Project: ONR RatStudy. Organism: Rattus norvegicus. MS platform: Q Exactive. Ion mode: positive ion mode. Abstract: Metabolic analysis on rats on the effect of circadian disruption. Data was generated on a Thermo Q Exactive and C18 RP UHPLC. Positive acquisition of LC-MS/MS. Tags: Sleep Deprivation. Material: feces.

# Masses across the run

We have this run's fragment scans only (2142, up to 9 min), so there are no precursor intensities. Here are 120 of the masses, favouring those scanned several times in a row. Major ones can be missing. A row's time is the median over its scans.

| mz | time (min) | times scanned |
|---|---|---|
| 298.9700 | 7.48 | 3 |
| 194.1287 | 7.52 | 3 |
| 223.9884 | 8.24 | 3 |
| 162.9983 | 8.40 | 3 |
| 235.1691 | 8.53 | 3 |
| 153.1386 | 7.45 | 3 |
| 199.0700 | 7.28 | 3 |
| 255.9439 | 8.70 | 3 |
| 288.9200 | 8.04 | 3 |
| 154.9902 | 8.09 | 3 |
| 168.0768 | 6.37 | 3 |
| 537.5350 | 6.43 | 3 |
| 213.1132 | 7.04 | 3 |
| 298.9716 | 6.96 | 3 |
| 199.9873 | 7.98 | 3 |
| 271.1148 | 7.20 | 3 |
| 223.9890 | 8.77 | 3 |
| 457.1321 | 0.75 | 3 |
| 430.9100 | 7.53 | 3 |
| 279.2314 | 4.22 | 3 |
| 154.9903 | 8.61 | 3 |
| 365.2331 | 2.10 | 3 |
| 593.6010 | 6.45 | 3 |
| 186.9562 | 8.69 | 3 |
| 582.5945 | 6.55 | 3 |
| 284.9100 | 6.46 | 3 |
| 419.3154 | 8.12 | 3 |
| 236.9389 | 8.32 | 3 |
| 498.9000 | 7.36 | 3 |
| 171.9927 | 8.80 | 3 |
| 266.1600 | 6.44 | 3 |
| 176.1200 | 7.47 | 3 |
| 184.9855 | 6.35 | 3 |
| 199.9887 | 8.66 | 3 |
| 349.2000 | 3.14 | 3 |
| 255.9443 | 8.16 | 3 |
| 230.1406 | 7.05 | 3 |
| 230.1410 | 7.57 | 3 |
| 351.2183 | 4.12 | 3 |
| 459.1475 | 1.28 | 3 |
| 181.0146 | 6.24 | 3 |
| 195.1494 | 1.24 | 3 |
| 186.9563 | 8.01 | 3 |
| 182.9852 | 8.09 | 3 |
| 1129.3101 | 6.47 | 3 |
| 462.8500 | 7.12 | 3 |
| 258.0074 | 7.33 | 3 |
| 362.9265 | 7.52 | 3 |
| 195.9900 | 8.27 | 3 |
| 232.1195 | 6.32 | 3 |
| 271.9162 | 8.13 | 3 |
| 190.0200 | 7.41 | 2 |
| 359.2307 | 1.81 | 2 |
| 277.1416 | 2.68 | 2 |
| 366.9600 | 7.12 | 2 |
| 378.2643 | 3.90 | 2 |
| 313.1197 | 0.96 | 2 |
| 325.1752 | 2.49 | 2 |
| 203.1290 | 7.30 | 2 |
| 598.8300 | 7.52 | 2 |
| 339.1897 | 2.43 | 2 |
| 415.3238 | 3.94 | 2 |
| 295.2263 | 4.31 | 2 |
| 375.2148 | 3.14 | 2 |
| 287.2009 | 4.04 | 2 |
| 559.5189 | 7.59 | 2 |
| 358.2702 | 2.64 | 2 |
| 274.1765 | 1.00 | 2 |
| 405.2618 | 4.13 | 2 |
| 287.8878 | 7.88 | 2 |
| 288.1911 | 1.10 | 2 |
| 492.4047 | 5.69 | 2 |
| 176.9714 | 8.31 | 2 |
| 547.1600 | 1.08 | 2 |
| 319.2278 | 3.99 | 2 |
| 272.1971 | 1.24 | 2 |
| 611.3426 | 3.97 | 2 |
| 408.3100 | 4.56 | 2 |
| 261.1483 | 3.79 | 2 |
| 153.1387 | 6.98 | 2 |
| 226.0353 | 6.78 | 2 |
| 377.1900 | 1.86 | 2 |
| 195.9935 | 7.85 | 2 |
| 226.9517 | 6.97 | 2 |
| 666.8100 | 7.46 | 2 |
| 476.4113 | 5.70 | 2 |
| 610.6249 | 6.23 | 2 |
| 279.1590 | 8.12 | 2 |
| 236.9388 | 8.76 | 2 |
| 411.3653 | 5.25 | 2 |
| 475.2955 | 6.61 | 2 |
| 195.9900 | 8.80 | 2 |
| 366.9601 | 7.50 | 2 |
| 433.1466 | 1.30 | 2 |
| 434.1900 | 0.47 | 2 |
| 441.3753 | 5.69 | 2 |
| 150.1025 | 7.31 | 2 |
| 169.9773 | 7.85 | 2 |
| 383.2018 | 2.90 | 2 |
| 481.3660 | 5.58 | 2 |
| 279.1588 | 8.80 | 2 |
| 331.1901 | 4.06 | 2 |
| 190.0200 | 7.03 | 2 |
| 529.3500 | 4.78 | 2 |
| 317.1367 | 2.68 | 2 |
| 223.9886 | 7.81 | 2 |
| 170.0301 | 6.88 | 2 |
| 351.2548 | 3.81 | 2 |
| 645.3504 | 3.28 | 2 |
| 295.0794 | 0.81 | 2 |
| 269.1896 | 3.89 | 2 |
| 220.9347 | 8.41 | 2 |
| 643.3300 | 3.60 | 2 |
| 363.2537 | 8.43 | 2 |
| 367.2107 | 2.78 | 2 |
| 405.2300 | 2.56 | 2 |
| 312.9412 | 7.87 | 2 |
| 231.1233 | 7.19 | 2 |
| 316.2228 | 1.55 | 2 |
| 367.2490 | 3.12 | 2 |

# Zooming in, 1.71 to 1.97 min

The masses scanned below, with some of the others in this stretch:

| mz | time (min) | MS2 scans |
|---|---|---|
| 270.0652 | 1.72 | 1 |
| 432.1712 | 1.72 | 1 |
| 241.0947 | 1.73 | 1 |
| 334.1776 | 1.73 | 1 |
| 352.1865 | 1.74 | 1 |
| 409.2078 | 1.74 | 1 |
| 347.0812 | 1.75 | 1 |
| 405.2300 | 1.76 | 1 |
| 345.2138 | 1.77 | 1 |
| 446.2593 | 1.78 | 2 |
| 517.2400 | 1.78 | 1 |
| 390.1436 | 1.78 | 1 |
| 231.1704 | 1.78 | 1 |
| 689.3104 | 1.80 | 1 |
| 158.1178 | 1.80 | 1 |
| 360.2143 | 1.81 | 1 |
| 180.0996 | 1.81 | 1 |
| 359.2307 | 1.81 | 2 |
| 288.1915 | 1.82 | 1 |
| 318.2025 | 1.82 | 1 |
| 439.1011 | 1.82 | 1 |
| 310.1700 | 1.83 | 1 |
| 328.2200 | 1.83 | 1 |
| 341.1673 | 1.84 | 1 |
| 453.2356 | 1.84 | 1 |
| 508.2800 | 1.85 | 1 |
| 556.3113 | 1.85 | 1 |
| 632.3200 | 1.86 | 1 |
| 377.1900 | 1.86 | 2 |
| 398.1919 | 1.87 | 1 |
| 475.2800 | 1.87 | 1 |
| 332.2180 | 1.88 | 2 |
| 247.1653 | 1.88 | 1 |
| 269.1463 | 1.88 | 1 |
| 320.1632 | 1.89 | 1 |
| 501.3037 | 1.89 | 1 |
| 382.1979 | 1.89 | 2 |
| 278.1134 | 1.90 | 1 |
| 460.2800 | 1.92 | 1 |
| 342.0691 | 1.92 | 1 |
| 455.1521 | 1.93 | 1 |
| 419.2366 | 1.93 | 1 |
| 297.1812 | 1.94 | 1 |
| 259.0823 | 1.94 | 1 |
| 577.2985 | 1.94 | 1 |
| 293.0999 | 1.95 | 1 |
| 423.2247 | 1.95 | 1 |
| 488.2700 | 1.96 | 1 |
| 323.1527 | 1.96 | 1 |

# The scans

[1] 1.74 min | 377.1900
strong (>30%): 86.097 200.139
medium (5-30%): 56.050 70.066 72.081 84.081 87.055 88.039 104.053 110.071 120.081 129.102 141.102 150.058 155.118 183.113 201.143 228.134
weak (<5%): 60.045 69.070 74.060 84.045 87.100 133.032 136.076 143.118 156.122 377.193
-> Tentative formulas, best first: C20H29N2O3S+ 0.17. Fragments with one fitting formula: 120.081 C8H10N+, 88.039 C3H6NO2+, 87.055 C3H7N2O+, 86.097 C5H12N+, 84.081 C5H10N+, 72.081 C4H10N+, 70.066 C4H8N+, 56.050 C3H6N+. Often a marker: 86.097 (leucine or isoleucine immonium), 70.066 (proline immonium); isomers are possible.

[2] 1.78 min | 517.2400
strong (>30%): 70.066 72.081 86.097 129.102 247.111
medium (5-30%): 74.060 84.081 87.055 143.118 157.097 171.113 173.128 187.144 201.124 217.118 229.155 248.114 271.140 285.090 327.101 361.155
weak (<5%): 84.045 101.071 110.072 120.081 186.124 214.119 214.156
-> Tentative formulas, best first: C23H37N2O11+ 0.10. Fragments with one fitting formula: 87.055 C3H7N2O+, 86.097 C5H12N+, 84.081 C5H10N+, 74.060 C3H8NO+, 72.081 C4H10N+, 70.066 C4H8N+. Often a marker: 86.097 (leucine or isoleucine immonium), 70.066 (proline immonium); isomers are possible.

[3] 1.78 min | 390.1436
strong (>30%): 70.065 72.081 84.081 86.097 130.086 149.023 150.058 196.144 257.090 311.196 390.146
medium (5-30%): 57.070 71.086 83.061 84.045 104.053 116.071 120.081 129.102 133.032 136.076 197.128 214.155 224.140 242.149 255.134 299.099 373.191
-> Likely formula C17H25N3O5 ([M+K]+, ion C17H25KN3O5+). Another ion of the same compound would help confirm this.
Annotated peaks: 57.070 C4H9+ | 70.065 C4H8N+ | 71.086 C5H11+ | 72.081 C4H10N+ | 83.061 C4H7N2+ | 84.045 C4H6NO+ | 84.081 C5H10N+ | 86.097 C5H12N+ | 116.071 C5H10NO2+ | 120.081 C8H10N+ | 129.102 C6H13N2O+ | 130.086 C6H12NO2+ | 136.076 C8H10NO+ | 149.023 C8H5O3+ | 196.144 C10H18N3O+ | 197.128 C10H17N2O2+ | 214.155 C10H20N3O2+ | 242.149 C11H20N3O3+ | 255.134 C12H19N2O4+ | 257.090 C9H18KN2O4+ | 299.099 C11H20KN2O5+ (C6H5N lost) | 390.146 C17H25KN3O5+ precursor

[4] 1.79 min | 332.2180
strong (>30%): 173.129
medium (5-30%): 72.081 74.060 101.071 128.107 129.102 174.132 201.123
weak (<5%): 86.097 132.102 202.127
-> Likely formula C15H29N3O5 ([M+H]+, ion C15H30N3O5+).
Annotated peaks: 72.081 C4H10N+ | 74.060 C3H8NO+ | 86.097 C5H12N+ | 101.071 C4H9N2O+ | 128.107 C7H14NO+ | 129.102 C6H13N2O+ | 173.129 C8H17N2O2+ | 201.123 C9H17N2O3+
Possible structures for C15H29N3O5 [M+H]+ (probability): Thr-Val-Leu, CC(C)CC(NC(=O)C(NC(=O)C(N)C(C)O)C(C)C)C(=O)O 20% | Thr-Val-Ile, CCC(C)C(NC(=O)C(NC(=O)C(N)C(C)O)C(C)C)C(=O)O 14% | other 66%

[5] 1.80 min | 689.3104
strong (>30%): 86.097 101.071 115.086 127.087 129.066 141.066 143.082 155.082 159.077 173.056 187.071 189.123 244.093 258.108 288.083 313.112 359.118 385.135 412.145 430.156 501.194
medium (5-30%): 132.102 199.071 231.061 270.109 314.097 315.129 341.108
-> Likely formula C27H44N8O13 ([M+H]+, ion C27H45N8O13+).
Annotated peaks: 86.097 C5H12N+ | 101.071 C4H9N2O+ | 115.086 C5H11N2O+ | 127.087 C6H11N2O+ | 129.066 C5H9N2O2+ | 132.102 C6H14NO2+ | 141.066 C6H9N2O2+ | 143.082 C6H11N2O2+ | 155.082 C7H11N2O2+ | 159.077 C6H11N2O3+ | 173.056 C6H9N2O4+ | 187.071 C7H11N2O4+ | 189.123 C8H17N2O3+ | 199.071 C8H11N2O4+ | 231.061 C8H11N2O6+

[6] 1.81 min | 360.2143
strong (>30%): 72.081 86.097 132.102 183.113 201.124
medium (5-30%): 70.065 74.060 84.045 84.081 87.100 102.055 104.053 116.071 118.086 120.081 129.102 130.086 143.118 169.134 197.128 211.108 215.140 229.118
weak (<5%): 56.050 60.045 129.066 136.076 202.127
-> [M+H]+ of C16H29N3O6; a weak lead is Glu-Val-Ile, CCC(C)C(NC(=O)C(NC(=O)C(N)CCC(=O)O)C(C)C)C(=O)O or something close to it.
Annotated peaks: 56.050 C3H6N+ | 60.045 C2H6NO+ | 70.065 C4H8N+ | 72.081 C4H10N+ | 74.060 C3H8NO+ | 84.045 C4H6NO+ | 84.081 C5H10N+ | 86.097 C5H12N+ | 102.055 C4H8NO2+ | 116.071 C5H10NO2+ | 118.086 C5H12NO2+ | 120.081 C8H10N+ | 129.066 C5H9N2O2+ | 129.102 C6H13N2O+ | 130.086 C6H12NO2+ | 132.102 C6H14NO2+ | 136.076 C8H10NO+ | 143.118 C7H15N2O+ | 169.134 C9H17N2O+ | 183.113 C9H15N2O2+ | 197.128 C10H17N2O2+ | 201.124 C9H17N2O3+ | 211.108 C10H15N2O3+ | 215.140 C10H19N2O3+ | 229.118 C10H17N2O4+
Possible structures for C16H29N3O6 [M+H]+ (probability): Glu-Val-Ile, CCC(C)C(NC(=O)C(NC(=O)C(N)CCC(=O)O)C(C)C)C(=O)O 25% | Glu-Val-Leu, CC(C)CC(NC(=O)C(NC(=O)C(N)CCC(=O)O)C(C)C)C(=O)O 13% | other 62%

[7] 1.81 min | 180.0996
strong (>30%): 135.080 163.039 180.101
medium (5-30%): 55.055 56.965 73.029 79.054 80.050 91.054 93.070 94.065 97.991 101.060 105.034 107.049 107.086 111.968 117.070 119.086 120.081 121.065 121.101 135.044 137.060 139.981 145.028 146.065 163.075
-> Fragments with one fitting formula: 73.029 C3H5O2+, 55.055 C4H7+.

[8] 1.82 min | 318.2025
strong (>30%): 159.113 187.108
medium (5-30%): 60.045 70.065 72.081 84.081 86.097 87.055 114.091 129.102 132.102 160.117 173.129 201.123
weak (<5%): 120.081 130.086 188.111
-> Likely formula C14H27N3O5 ([M+H]+, ion C14H28N3O5+). Likely class: Carboxylic acids and derivatives.
Annotated peaks: 60.045 C2H6NO+ | 70.065 C4H8N+ | 72.081 C4H10N+ | 84.081 C5H10N+ | 86.097 C5H12N+ | 87.055 C3H7N2O+ | 114.091 C6H12NO+ | 129.102 C6H13N2O+ | 132.102 C6H14NO2+ | 159.113 C7H15N2O2+ | 173.129 C8H17N2O2+ | 187.108 C8H15N2O3+ | 201.123 C9H17N2O3+
Possible structures for C14H27N3O5 [M+H]+ (probability): Ser-Val-Ile, CCC(C)C(NC(=O)C(NC(=O)C(N)CO)C(C)C)C(=O)O 20% | Ser-Val-Leu, CC(C)CC(NC(=O)C(NC(=O)C(N)CO)C(C)C)C(=O)O 15% | Ser-Leu-Val, CC(C)CC(NC(=O)C(N)CO)C(=O)NC(C(=O)O)C(C)C 7% | other 58%

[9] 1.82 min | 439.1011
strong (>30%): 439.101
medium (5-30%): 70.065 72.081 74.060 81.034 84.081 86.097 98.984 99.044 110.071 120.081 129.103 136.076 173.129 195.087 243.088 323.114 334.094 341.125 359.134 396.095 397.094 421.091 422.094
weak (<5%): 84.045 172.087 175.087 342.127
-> Likely formula C17H19N4O8P ([M+H]+, ion C17H20N4O8P+). Likely class: Pteridines and derivatives.
Annotated peaks: 70.065 C4H8N+ | 72.081 C4H10N+ | 74.060 C3H8NO+ | 81.034 C5H5O+ | 84.045 C4H6NO+ | 84.081 C5H10N+ | 86.097 C5H12N+ | 99.044 C5H7O2+ | 110.071 C5H8N3+ | 120.081 C8H10N+ | 129.103 C6H13N2O+ | 136.076 C8H10NO+ | 172.087 C10H10N3+ | 341.125 C17H17N4O4+ (H3PO4 lost) | 359.134 C17H19N4O5+ (HPO3 lost) | 396.095 C16H19N3O7P+ (HNCO lost) | 397.094 C15H18N4O7P+ (C2H2O lost) | 421.091 C17H18N4O7P+ (H2O lost) | 439.101 C17H20N4O8P+ precursor
Possible structures for C17H19N4O8P [M+H]+ (probability): Cc1cc2nc3c(O)nc(=O)nc-3n(CC(O)C(O)C3COP(=O)(O)O3)c2cc1C 15% | other 85%

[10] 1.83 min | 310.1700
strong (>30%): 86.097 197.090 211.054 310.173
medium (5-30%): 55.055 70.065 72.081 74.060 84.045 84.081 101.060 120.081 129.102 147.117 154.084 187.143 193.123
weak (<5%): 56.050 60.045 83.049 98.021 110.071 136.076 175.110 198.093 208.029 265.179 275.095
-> Fragments with one fitting formula: 147.117 C11H15+, 120.081 C8H10N+, 86.097 C5H12N+, 84.081 C5H10N+, 84.045 C4H6NO+, 74.060 C3H8NO+, 72.081 C4H10N+, 70.065 C4H8N+, 60.045 C2H6NO+, 56.050 C3H6N+, 55.055 C4H7+. Often a marker: 120.081 (phenylalanine immonium), 86.097 (leucine or isoleucine immonium), 84.081 (lysine or pipecolate immonium); isomers are possible.

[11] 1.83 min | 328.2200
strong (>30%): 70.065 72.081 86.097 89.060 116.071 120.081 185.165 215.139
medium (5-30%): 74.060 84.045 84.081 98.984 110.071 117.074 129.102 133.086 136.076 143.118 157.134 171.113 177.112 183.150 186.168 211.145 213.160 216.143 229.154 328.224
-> Likely formula C16H29N3O4 ([M+H]+, ion C16H30N3O4+). Likely class: Carboxylic acids and derivatives.
Annotated peaks: 70.065 C4H8N+ | 72.081 C4H10N+ | 74.060 C3H8NO+ | 84.045 C4H6NO+ | 84.081 C5H10N+ | 86.097 C5H12N+ | 110.071 C5H8N3+ | 116.071 C5H10NO2+ | 120.081 C8H10N+ | 129.102 C6H13N2O+ | 136.076 C8H10NO+ | 143.118 C7H15N2O+ | 157.134 C8H17N2O+ | 171.113 C8H15N2O2+ | 183.150 C10H19N2O+ | 185.165 C10H21N2O+ | 211.145 C11H19N2O2+ | 213.160 C11H21N2O2+ | 215.139 C10H19N2O3+ | 229.154 C11H21N2O3+ (C5H9NO lost) | 328.224 C16H30N3O4+ precursor
Possible structures for C16H29N3O4 [M+H]+ (probability): Ile-Val-Pro, CCC(C)C(N)C(=O)NC(C(=O)N1CCCC1C(=O)O)C(C)C 10% | Val-Ile-Pro, CCC(C)C(NC(=O)C(N)C(C)C)C(=O)N1CCCC1C(=O)O 8% | Leu-Val-Pro, CC(C)CC(N)C(=O)NC(C(=O)N1CCCC1C(=O)O)C(C)C 6% | Val-Leu-Pro, CC(C)CC(NC(=O)C(N)C(C)C)C(=O)N1CCCC1C(=O)O 4% | other 72%

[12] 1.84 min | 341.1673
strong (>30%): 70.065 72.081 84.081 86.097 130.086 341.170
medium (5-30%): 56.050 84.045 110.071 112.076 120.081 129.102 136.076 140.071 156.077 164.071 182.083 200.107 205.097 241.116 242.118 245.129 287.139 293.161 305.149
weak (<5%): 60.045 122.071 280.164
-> Likely formula C16H24N2O6 ([M+H]+, ion C16H25N2O6+).
Annotated peaks: 56.050 C3H6N+ | 60.045 C2H6NO+ | 70.065 C4H8N+ | 72.081 C4H10N+ | 84.045 C4H6NO+ | 84.081 C5H10N+ | 86.097 C5H12N+ | 112.076 C6H10NO+ | 120.081 C8H10N+ | 129.102 C6H13N2O+ | 130.086 C6H12NO2+ | 136.076 C8H10NO+ | 140.071 C7H10NO2+ | 164.071 C9H10NO2+ | 182.083 C9H12NO3+ | 200.107 C13H14NO+ | 205.097 C11H13N2O2+ | 242.118 C15H16NO2+ | 245.129 C14H17N2O2+ | 287.139 C16H19N2O3+ (3 H2O lost) | 305.149 C16H21N2O4+ (2 H2O lost) | 341.170 C16H25N2O6+ precursor

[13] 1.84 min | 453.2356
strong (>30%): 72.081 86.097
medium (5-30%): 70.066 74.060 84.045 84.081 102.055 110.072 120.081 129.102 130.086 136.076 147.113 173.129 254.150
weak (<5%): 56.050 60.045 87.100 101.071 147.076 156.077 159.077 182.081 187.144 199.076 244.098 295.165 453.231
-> Fragments with one fitting formula: 120.081 C8H10N+, 102.055 C4H8NO2+, 86.097 C5H12N+, 84.081 C5H10N+, 84.045 C4H6NO+, 74.060 C3H8NO+, 72.081 C4H10N+, 70.066 C4H8N+. Often a marker: 86.097 (leucine or isoleucine immonium), 84.081 (lysine or pipecolate immonium), 70.066 (proline immonium); isomers are possible.

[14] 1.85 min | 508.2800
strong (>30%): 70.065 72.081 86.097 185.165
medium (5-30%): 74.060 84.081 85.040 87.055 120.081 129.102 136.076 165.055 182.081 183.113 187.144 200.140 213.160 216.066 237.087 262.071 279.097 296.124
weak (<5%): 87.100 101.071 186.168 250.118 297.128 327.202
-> Fragments with one fitting formula: 120.081 C8H10N+, 87.055 C3H7N2O+, 86.097 C5H12N+, 85.040 C3H5N2O+, 84.081 C5H10N+, 74.060 C3H8NO+, 72.081 C4H10N+, 70.065 C4H8N+. Often a marker: 86.097 (leucine or isoleucine immonium), 70.065 (proline immonium); isomers are possible.

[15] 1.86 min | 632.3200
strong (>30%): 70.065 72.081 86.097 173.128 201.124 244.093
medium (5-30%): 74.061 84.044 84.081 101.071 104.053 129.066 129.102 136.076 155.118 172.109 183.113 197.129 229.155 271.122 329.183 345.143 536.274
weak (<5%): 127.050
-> Fragments with one fitting formula: 129.066 C5H9N2O2+, 101.071 C4H9N2O+, 86.097 C5H12N+, 84.081 C5H10N+, 84.044 C4H6NO+, 74.061 C3H8NO+, 72.081 C4H10N+, 70.065 C4H8N+. Often a marker: 86.097 (leucine or isoleucine immonium), 70.065 (proline immonium); isomers are possible.

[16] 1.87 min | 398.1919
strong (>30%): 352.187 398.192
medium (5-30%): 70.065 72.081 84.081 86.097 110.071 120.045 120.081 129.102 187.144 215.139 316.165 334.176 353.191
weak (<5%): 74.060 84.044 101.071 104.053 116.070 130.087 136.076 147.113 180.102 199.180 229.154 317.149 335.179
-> Tentative composition C18H28N3O7+.
Annotated peaks: 70.065 C4H8N+ | 72.081 C4H10N+ | 74.060 C3H8NO+ | 84.044 C4H6NO+ | 84.081 C5H10N+ | 86.097 C5H12N+ | 101.071 C4H9N2O+ | 110.071 C5H8N3+ | 116.070 C5H10NO2+ | 120.045 C7H6NO+ | 120.081 C8H10N+ | 129.102 C6H13N2O+ | 130.087 C6H12NO2+ | 136.076 C8H10NO+ | 147.113 C6H15N2O2+ | 180.102 C10H14NO2+ | 187.144 C9H19N2O2+ | 199.180 C11H23N2O+ | 215.139 C10H19N2O3+ | 229.154 C11H21N2O3+ | 316.165 C17H22N3O3+ | 317.149 C17H21N2O4+ | 334.176 C17H24N3O4+ (CH2O2 + H2O lost) | 352.187 C17H26N3O5+ (CH2O2 lost) | 398.192 C18H28N3O7+ precursor

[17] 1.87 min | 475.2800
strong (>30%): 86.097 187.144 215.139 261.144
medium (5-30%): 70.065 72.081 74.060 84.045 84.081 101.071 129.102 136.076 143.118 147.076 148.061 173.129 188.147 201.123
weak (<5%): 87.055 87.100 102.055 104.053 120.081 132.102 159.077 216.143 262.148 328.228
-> Likely formula C21H38N4O8 ([M+H]+, ion C21H39N4O8+).
Annotated peaks: 70.065 C4H8N+ | 72.081 C4H10N+ | 74.060 C3H8NO+ | 84.045 C4H6NO+ | 84.081 C5H10N+ | 86.097 C5H12N+ | 101.071 C4H9N2O+ | 102.055 C4H8NO2+ | 120.081 C8H10N+ | 129.102 C6H13N2O+ | 132.102 C6H14NO2+ | 136.076 C8H10NO+ | 143.118 C7H15N2O+ | 147.076 C5H11N2O3+ | 148.061 C5H10NO4+ | 159.077 C6H11N2O3+ | 173.129 C8H17N2O2+ | 187.144 C9H19N2O2+ | 201.123 C9H17N2O3+ | 215.139 C10H19N2O3+ | 261.144 C11H21N2O5+

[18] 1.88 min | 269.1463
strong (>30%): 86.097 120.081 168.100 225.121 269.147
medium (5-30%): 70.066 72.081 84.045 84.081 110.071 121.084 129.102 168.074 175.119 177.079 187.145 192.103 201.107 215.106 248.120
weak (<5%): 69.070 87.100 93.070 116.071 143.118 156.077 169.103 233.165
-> Likely formula C11H22N2O4 ([M+Na]+, ion C11H22N2NaO4+). Likely class: Carboxylic acids and derivatives. Another ion of the same compound would help confirm this.
Annotated peaks: 69.070 C5H9+ | 70.066 C4H8N+ | 72.081 C4H10N+ | 84.045 C4H6NO+ | 84.081 C5H10N+ | 86.097 C5H12N+ | 93.070 C7H9+ | 116.071 C5H10NO2+ | 120.081 C8H10N+ | 129.102 C6H13N2O+ | 143.118 C7H15N2O+ | 168.100 C7H15NNaO2+ | 187.145 C9H19N2O2+ (C2H3NaO2 lost) | 192.103 C11H14NO2+ | 225.121 C9H18N2NaO3+ (C2H4O lost) | 269.147 C11H22N2NaO4+ precursor

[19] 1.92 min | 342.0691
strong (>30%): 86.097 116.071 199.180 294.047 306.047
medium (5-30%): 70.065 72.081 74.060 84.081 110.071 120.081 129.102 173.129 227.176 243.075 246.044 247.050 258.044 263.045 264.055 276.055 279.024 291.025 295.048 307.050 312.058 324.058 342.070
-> Mass differences fit 2 H2O to 306.047. Fragments with one fitting formula: 120.081 C8H10N+, 116.071 C5H10NO2+, 86.097 C5H12N+, 84.081 C5H10N+, 74.060 C3H8NO+, 72.081 C4H10N+, 70.065 C4H8N+. Often a marker: 86.097 (leucine or isoleucine immonium), 70.065 (proline immonium); isomers are possible.

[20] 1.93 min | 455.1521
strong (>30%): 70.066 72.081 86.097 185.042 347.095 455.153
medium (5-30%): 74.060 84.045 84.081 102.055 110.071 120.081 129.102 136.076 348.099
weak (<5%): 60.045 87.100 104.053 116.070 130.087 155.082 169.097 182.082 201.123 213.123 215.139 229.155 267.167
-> Fragments with one fitting formula: 120.081 C8H10N+, 102.055 C4H8NO2+, 86.097 C5H12N+, 84.081 C5H10N+, 84.045 C4H6NO+, 74.060 C3H8NO+, 72.081 C4H10N+, 70.066 C4H8N+. Often a marker: 86.097 (leucine or isoleucine immonium), 84.081 (lysine or pipecolate immonium), 70.066 (proline immonium); isomers are possible.

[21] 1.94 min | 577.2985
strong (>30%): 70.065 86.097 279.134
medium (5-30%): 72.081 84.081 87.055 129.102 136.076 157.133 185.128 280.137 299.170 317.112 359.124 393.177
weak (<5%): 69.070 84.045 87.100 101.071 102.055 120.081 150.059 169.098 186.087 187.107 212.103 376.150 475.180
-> Likely formula C27H40N6O8 ([M+H]+, ion C27H41N6O8+).
Annotated peaks: 70.065 C4H8N+ | 72.081 C4H10N+ | 84.081 C5H10N+ | 86.097 C5H12N+ | 87.055 C3H7N2O+ | 101.071 C4H9N2O+ | 129.102 C6H13N2O+ | 136.076 C8H10NO+ | 157.133 C8H17N2O+ | 185.128 C9H17N2O2+ | 317.112 C16H17N2O5+ | 359.124 C18H19N2O6+ | 393.177 C18H25N4O6+
Possible structures for C27H40N6O8 [M+H]+ (probability): CC(C)CC(NC(=O)C(C)N)C(=O)NC(CC(N)=O)C(=O)N1CCCC1C(=O)NC(Cc1ccc(O)cc1)C(=O)O (in silico) 11% | other 89%

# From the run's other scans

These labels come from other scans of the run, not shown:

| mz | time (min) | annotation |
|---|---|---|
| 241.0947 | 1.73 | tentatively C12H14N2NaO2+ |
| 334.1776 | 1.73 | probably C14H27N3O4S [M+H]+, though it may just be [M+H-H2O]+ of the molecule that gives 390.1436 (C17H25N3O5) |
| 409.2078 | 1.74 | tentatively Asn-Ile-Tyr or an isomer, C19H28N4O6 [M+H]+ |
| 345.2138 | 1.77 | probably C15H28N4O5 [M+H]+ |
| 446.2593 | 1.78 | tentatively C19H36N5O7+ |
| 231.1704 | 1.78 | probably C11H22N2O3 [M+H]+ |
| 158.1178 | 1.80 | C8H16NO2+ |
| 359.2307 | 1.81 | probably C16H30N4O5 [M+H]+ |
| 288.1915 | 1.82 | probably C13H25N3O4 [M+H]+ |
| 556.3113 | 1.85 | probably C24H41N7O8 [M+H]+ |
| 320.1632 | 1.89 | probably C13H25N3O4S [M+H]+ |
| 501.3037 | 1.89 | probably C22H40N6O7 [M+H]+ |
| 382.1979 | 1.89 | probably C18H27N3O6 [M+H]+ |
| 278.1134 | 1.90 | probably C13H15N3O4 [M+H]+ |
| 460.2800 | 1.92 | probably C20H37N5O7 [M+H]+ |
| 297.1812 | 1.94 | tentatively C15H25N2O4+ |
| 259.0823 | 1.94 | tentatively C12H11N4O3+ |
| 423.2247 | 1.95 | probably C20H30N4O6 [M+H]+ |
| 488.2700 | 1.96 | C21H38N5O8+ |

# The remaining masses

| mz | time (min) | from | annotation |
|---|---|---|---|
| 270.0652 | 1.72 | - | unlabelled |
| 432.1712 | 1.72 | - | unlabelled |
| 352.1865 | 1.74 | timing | probably [M+H]+ of the molecule that gives 390.1436 (C17H25N3O5) |
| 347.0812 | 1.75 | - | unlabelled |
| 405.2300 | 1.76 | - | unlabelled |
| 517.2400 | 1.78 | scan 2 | unlabelled |
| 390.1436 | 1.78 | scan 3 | probably C17H25N3O5 [M+K]+ |
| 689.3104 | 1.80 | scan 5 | probably C27H44N8O13 [M+H]+ |
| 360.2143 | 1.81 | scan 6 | tentatively Glu-Val-Ile or an isomer, C16H29N3O6 [M+H]+ |
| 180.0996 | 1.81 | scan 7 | unlabelled |
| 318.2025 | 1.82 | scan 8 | probably C14H27N3O5 [M+H]+ |
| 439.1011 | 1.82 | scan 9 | probably C17H19N4O8P [M+H]+ |
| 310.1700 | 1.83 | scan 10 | unlabelled |
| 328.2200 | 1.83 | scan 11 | probably C16H29N3O4 [M+H]+ |
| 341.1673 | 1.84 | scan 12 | probably C16H24N2O6 [M+H]+ |
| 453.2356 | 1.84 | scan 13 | unlabelled |
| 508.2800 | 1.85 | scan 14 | unlabelled |
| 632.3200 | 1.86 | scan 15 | unlabelled |
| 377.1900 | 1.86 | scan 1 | unlabelled |
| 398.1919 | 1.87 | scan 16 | tentatively C18H28N3O7+ |
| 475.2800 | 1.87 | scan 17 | probably C21H38N4O8 [M+H]+ |
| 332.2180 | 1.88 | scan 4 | probably C15H29N3O5 [M+H]+ |
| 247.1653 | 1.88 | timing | probably [M+H]+ of the molecule that gives 269.1463 (C11H22N2O4) |
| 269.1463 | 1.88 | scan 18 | probably C11H22N2O4 [M+Na]+ |
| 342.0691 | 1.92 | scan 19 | unlabelled |
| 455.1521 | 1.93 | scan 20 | unlabelled |
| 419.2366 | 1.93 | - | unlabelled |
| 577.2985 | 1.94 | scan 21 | probably C27H40N6O8 [M+H]+ |
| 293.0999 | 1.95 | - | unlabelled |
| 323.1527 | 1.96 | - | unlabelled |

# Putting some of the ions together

- At 1.78 min, 2 masses probably come from one molecule, C17H25N3O5: 390.1436 [M+K]+ and 352.1865 [M+H]+.
- At 1.88 min, 2 masses probably come from one molecule, C11H22N2O4: 269.1463 [M+Na]+ and 247.1653 [M+H]+.